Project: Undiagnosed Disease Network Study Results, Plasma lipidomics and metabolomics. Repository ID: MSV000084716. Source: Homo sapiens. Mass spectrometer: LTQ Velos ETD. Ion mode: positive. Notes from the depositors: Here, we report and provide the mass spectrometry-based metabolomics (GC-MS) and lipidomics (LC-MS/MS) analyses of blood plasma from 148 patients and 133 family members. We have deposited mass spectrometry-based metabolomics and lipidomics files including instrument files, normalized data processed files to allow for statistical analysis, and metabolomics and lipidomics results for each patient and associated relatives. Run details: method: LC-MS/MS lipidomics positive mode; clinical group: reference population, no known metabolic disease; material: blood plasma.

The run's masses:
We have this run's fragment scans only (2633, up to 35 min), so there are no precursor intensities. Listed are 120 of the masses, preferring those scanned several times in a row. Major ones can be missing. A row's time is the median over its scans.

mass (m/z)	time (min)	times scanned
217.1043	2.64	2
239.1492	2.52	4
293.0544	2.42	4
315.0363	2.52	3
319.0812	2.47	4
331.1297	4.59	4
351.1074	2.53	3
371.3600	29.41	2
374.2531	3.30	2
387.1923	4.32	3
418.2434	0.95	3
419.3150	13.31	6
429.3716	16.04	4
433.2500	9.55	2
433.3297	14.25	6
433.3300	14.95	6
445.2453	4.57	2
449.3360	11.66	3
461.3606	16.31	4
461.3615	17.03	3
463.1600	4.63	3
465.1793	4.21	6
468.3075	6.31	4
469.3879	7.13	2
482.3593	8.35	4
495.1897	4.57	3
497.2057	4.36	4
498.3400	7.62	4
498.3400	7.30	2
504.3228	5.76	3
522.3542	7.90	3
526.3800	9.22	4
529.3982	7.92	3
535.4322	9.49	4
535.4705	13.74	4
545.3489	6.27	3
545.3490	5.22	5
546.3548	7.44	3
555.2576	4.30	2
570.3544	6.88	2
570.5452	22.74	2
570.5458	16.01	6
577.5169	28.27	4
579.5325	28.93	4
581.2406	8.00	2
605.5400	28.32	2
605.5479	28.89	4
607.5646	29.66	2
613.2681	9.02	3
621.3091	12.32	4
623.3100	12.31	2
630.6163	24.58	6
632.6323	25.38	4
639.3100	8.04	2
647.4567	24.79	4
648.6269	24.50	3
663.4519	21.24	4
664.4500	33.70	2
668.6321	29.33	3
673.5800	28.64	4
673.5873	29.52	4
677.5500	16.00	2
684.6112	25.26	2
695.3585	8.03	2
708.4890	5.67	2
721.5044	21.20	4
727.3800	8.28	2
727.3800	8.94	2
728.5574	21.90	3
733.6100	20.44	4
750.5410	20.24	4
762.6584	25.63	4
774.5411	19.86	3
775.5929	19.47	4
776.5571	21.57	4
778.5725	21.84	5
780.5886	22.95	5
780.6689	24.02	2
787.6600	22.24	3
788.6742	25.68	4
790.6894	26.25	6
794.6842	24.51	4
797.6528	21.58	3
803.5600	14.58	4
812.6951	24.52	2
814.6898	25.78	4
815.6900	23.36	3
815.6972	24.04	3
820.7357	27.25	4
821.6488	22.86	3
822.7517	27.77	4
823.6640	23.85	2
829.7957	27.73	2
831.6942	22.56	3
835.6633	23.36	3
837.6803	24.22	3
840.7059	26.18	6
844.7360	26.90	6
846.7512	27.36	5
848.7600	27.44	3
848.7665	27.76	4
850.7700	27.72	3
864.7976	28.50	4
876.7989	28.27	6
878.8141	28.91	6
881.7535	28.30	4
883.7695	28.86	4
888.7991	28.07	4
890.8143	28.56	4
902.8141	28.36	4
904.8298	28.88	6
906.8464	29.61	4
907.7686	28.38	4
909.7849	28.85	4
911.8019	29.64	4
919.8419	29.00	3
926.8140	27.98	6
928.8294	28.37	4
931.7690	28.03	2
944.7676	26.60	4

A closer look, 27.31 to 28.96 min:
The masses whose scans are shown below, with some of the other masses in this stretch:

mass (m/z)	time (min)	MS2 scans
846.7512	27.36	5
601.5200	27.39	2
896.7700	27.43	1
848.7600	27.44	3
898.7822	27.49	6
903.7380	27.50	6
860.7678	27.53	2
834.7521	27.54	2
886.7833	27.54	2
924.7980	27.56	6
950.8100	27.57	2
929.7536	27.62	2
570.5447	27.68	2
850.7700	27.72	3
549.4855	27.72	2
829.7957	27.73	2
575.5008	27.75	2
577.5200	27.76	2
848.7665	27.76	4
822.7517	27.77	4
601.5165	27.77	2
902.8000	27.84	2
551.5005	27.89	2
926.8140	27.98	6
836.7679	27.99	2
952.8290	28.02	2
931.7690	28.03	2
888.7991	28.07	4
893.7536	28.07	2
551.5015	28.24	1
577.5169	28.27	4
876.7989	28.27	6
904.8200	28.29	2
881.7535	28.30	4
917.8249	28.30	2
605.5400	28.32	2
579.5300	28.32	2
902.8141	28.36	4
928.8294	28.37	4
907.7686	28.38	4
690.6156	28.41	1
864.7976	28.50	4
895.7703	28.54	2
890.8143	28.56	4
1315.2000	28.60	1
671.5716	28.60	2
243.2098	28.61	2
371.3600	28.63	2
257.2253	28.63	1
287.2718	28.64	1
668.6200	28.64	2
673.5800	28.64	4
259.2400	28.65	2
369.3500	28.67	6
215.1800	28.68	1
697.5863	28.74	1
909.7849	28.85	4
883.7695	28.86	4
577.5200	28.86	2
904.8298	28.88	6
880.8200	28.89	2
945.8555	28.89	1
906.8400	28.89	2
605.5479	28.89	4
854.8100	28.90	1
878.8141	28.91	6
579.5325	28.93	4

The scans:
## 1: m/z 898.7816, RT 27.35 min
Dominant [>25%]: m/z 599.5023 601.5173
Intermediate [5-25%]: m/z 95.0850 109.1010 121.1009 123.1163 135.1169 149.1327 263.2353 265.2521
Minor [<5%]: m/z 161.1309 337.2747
Lipid: TG 54:5 (C57H100O6, [M+NH4]+). Only the total of carbons and double bonds is known.
Peak formulas, by exact mass: 95.0850 C7H11+ | 109.1010 C8H13+ | 121.1009 C9H13+ | 123.1163 C9H15+ | 135.1169 C10H15+ | 149.1327 C11H17+ | 263.2353 C18H31O+ | 265.2521 C18H33O+ | 599.5023 C39H67O4+ | 601.5173 C39H69O4+

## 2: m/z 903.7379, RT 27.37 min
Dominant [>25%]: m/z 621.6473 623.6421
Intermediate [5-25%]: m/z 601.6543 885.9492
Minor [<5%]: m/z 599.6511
Comes out with scan 1, and the two masses fit one molecule, C57H100O6, as [M+NH4]+ there and [M+Na]+ here. That would make the ion C57H100NaO6+.

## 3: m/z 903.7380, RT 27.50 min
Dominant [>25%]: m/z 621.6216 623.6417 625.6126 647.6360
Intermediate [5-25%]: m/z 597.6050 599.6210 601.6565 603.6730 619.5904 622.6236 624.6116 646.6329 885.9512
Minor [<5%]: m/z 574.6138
Elutes with scan 1, and the two masses fit one molecule, C57H100O6, as [M+NH4]+ there and [M+Na]+ here. So this ion is probably C57H100NaO6+.

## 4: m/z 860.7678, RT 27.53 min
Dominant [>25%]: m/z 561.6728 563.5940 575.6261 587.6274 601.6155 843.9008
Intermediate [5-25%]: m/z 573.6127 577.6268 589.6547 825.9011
Best ion formula, uncertain: C54H102NO6+.

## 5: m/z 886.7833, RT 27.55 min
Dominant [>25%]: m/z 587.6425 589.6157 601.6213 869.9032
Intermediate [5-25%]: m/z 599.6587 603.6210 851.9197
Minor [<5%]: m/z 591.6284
Ion formula C56H104NO6+; adduct and structure open. A better scan would help confirm this.

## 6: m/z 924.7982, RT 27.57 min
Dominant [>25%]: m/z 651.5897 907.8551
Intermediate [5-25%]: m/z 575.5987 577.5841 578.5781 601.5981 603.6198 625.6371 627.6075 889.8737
Best ion formula, uncertain: C59H106NO6+.

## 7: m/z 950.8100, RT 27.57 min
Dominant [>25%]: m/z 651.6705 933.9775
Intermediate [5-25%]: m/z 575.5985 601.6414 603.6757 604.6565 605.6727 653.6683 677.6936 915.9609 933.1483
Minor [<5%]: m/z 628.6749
Best ion formula, uncertain: C61H108NO6+. A better scan would help confirm this.

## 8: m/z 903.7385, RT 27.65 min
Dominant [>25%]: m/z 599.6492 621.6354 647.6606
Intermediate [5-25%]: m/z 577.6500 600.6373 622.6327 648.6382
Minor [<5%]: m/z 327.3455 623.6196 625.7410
This mass peaks at the same time as that of scan 1, and the two masses fit one molecule, C57H100O6, as [M+NH4]+ there and [M+Na]+ here. The ion is then C57H100NaO6+.

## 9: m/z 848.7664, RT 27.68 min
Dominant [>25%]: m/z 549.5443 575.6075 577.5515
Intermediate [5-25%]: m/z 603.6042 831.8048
Best ion formula, uncertain: C53H102NO6+. A better scan would help confirm this.

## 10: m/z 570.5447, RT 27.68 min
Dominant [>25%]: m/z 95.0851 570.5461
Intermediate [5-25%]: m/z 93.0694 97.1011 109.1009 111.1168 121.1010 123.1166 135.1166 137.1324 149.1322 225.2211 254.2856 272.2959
Low-mass fragments fit 149.1322 C11H17+, 137.1324 C10H17+, 135.1166 C10H15+, 123.1166 C9H15+, 121.1010 C9H13+, 111.1168 C8H15+, 109.1009 C8H13+, 97.1011 C7H13+, 95.0851 C7H11+, 93.0694 C7H9+.

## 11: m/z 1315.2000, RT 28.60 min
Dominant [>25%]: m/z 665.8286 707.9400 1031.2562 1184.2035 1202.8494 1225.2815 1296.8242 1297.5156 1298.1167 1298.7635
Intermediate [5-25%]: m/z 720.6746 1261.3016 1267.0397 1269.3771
Best ion formula, uncertain: C90H156NO4+. This ion alone may not settle the call. Much of the strong signal is not assigned to this ion.

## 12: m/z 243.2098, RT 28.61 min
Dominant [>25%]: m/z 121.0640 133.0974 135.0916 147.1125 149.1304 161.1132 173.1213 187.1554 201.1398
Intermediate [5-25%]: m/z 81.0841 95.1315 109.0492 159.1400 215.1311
Ion formula C18H27+; adduct and structure open. A better scan would help confirm this. Much of the strong signal is not assigned to this ion.

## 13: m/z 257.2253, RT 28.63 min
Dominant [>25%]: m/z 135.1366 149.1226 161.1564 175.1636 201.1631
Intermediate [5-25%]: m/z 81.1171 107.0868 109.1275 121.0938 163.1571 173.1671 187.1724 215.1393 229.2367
Ion formula C19H29+; adduct and structure open. A better scan would help confirm this. Much of the strong signal is not assigned to this ion.

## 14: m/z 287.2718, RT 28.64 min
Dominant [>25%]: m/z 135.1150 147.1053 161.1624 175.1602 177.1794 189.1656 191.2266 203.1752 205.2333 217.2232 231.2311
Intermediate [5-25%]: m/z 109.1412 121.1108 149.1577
Best ion formula, uncertain: C21H35+. A better scan would help confirm this. Much of the strong signal is not assigned to this ion.

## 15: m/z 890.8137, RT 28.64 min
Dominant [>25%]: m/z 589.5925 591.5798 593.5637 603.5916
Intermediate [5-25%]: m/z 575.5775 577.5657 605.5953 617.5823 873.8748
Best ion formula, uncertain: C56H108NO6+. A better scan would help confirm this.

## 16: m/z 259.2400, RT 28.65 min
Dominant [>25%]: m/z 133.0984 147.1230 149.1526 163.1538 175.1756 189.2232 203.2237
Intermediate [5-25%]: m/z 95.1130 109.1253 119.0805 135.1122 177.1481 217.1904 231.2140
Ion formula C19H31+; adduct and structure open. A better scan would help confirm this. Much of the strong signal is not assigned to this ion.

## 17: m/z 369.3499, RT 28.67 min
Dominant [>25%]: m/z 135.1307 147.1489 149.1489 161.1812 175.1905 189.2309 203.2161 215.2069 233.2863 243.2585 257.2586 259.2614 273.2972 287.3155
Ion formula C27H45+; adduct and structure open. A better scan would help confirm this. Much of the strong signal is not assigned to this ion.

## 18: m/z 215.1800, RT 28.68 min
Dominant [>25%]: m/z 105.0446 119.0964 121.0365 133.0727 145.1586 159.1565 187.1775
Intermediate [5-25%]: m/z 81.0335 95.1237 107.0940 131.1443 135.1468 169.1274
No annotation.

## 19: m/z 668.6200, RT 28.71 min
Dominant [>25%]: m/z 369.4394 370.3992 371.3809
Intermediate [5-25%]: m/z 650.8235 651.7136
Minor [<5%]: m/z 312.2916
Best ion formula, uncertain: C41H82NO5+. A better scan would help confirm this.

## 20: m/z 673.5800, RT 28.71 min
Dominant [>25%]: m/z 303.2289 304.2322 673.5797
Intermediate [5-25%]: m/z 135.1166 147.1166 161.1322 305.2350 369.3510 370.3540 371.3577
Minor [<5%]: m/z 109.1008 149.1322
Best ion formula, uncertain: C45H76NaO2+. The selected precursor is its M+2 isotope peak.

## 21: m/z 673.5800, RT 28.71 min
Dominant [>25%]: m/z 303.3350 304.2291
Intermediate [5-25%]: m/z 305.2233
Best ion formula, uncertain: C45H76NaO2+. The selected precursor is its M+2 isotope peak.

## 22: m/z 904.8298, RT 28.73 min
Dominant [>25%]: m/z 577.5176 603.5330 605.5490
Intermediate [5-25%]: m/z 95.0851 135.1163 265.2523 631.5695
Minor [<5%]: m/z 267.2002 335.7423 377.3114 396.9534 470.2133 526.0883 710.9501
Lipid: TG 54:2 (C57H106O6, [M+NH4]+).
Peak formulas, by exact mass: 95.0851 C7H11+ | 135.1163 C10H15+ | 265.2523 C18H33O+ | 577.5176 C37H69O4+ | 603.5330 C39H71O4+ | 605.5490 C39H73O4+

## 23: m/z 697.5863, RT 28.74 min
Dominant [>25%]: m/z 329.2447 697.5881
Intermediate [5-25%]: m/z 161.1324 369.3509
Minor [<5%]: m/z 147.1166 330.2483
Likely formula C47H78O2 ([M+Na]+, ion C47H78NaO2+). (p = 0.95). Likely class: Steroids and steroid derivatives.
Peak formulas, by exact mass: 147.1166 C11H15+ | 161.1324 C12H17+ | 329.2447 C20H34NaO2+ | 369.3509 C27H45+ | 697.5881 precursor

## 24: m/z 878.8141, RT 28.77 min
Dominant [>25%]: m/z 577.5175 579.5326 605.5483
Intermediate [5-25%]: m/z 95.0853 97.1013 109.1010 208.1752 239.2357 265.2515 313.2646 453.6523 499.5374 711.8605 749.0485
[M+NH4]+ of TG 52:1, C55H104O6 (rule-based lipid annotation). Sum composition; the individual chains are not resolved.
Peak formulas, by exact mass: 95.0853 C7H11+ | 97.1013 C7H13+ | 109.1010 C8H13+ | 239.2357 C16H31O+ | 265.2515 C18H33O+ | 577.5175 C37H69O4+ | 579.5326 C37H71O4+ | 605.5483 C39H73O4+

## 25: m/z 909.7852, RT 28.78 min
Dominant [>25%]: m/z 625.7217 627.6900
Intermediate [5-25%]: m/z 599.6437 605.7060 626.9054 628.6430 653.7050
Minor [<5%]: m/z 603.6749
Elutes with scan 22, and the two masses fit one molecule, C57H106O6, as [M+NH4]+ there and [M+Na]+ here. The ion is then C57H106NaO6+.

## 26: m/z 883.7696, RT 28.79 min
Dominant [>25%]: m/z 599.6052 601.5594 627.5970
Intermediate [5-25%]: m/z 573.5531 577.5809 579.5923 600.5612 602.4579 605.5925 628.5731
Elutes with scan 24, and together they fit one molecule, C55H104O6, as [M+NH4]+ there and [M+Na]+ here. So this ion is probably C55H104NaO6+.

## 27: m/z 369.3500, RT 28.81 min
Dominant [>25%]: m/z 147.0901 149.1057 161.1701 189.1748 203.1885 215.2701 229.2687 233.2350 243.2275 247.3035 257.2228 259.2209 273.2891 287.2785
Ion formula C27H45+; adduct and structure open. A better scan would help confirm this. Much of the strong signal is not assigned to this ion.

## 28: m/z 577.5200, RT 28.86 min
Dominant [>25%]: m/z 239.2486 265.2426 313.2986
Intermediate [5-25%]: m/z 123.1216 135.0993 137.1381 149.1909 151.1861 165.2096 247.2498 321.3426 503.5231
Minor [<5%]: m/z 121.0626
Ion formula C37H69O4+; adduct and structure open. A better scan would help confirm this.

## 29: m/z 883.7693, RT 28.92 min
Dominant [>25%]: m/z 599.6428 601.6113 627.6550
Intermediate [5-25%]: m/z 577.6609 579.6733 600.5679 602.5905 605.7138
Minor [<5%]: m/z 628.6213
Appears at about the same time as scan 24, and together they fit one molecule, C55H104O6, as [M+NH4]+ there and [M+Na]+ here. That would make the ion C55H104NaO6+.

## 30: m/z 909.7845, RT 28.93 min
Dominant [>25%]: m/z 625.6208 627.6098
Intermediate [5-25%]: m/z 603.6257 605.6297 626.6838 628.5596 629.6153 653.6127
Elutes with scan 22, and together they fit one molecule, C57H106O6, as [M+NH4]+ there and [M+Na]+ here. The ion is then C57H106NaO6+.

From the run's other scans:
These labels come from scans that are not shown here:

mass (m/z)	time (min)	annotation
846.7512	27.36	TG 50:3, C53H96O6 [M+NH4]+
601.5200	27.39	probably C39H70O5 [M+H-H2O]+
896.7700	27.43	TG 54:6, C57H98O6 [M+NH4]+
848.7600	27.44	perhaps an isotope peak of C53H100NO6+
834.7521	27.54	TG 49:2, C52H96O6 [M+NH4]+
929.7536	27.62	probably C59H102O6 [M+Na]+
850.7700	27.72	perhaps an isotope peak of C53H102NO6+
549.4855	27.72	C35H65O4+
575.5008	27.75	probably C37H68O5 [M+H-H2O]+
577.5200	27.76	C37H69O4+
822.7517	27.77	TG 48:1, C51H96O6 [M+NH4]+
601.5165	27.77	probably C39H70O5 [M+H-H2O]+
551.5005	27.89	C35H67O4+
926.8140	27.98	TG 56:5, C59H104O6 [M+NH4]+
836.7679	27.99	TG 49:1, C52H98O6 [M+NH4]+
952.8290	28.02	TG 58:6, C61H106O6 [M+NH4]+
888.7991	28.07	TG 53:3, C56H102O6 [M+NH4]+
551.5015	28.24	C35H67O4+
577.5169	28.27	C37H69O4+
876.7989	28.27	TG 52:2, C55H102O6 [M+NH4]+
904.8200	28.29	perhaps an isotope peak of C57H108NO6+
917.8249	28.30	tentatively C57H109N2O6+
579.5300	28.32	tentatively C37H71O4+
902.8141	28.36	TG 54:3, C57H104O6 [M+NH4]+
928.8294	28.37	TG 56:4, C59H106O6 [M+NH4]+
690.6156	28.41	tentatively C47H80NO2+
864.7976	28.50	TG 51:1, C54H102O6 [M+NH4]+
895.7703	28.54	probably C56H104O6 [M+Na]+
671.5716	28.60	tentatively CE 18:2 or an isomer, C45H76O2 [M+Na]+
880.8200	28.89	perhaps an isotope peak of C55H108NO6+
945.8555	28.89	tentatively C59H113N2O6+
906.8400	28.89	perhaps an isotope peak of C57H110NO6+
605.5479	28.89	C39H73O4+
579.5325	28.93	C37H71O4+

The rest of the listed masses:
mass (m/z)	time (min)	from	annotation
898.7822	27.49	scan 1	TG 54:5, C57H100O6 [M+NH4]+
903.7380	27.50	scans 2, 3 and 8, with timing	probably [M+Na]+ of the molecule that gives 898.7822 (TG 54:5)
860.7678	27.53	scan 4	tentatively C54H102NO6+
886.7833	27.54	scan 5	probably C56H104NO6+
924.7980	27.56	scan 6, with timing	probably [M+NH4]+ of the molecule that gives 929.7536 (C59H102O6)
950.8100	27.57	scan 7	tentatively C61H108NO6+
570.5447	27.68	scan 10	not assigned
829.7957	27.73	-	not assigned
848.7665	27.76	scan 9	tentatively C53H102NO6+
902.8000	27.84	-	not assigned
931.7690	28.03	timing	probably [M+Na]+ of the molecule that gives 926.8140 (TG 56:5)
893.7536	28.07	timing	probably [M+Na]+ of the molecule that gives 888.7991 (TG 53:3)
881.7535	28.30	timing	probably [M+Na]+ of the molecule that gives 876.7989 (TG 52:2)
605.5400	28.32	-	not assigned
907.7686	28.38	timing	probably [M+Na]+ of the molecule that gives 902.8141 (TG 54:3)
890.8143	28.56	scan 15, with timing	probably [M+NH4]+ of the molecule that gives 895.7703 (C56H104O6)
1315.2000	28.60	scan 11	tentatively C90H156NO4+ (the spectrum may be mixed)
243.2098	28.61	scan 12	probably C18H27+ (the spectrum may be mixed)
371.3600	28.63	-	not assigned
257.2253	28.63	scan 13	probably C19H29+ (the spectrum may be mixed)
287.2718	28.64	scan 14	tentatively C21H35+ (the spectrum may be mixed)
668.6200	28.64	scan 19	tentatively C41H82NO5+
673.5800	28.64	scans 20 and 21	perhaps an isotope peak of C45H76NaO2+
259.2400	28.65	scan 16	probably C19H31+ (the spectrum may be mixed)
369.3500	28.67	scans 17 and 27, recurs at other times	probably C27H45+ (the spectrum may be mixed) (perhaps background, or a peak's tail)
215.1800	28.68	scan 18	not assigned
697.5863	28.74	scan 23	probably C47H78O2 [M+Na]+
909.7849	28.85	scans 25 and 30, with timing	probably [M+Na]+ of the molecule that gives 904.8298 (TG 54:2)
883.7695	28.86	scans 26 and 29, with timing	probably [M+Na]+ of the molecule that gives 878.8141 (TG 52:1)
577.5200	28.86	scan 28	probably C37H69O4+
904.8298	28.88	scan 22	TG 54:2, C57H106O6 [M+NH4]+
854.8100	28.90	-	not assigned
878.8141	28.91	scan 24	TG 52:1, C55H104O6 [M+NH4]+

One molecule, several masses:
- At 27.49 min, 2 masses probably come from one molecule, TG 54:5 (C57H100O6): 898.7822 [M+NH4]+ and 903.7380 [M+Na]+.
- At 27.62 min, 2 masses probably come from one molecule, C59H102O6: 929.7536 [M+Na]+ and 924.7980 [M+NH4]+.
- At 27.98 min, 2 masses probably come from one molecule, TG 56:5 (C59H104O6): 926.8140 [M+NH4]+ and 931.7690 [M+Na]+.
- At 28.07 min, 2 masses probably come from one molecule, TG 53:3 (C56H102O6): 888.7991 [M+NH4]+ and 893.7536 [M+Na]+.
- At 28.27 min, 2 masses probably come from one molecule, TG 52:2 (C55H102O6): 876.7989 [M+NH4]+ and 881.7535 [M+Na]+.
- At 28.36 min, 2 masses probably come from one molecule, TG 54:3 (C57H104O6): 902.8141 [M+NH4]+ and 907.7686 [M+Na]+.
- At 28.54 min, 2 masses probably come from one molecule, C56H104O6: 895.7703 [M+Na]+ and 890.8143 [M+NH4]+.
- At 28.88 min, 2 masses probably come from one molecule, TG 54:2 (C57H106O6): 904.8298 [M+NH4]+ and 909.7849 [M+Na]+.
- At 28.91 min, 2 masses probably come from one molecule, TG 52:1 (C55H104O6): 878.8141 [M+NH4]+ and 883.7695 [M+Na]+.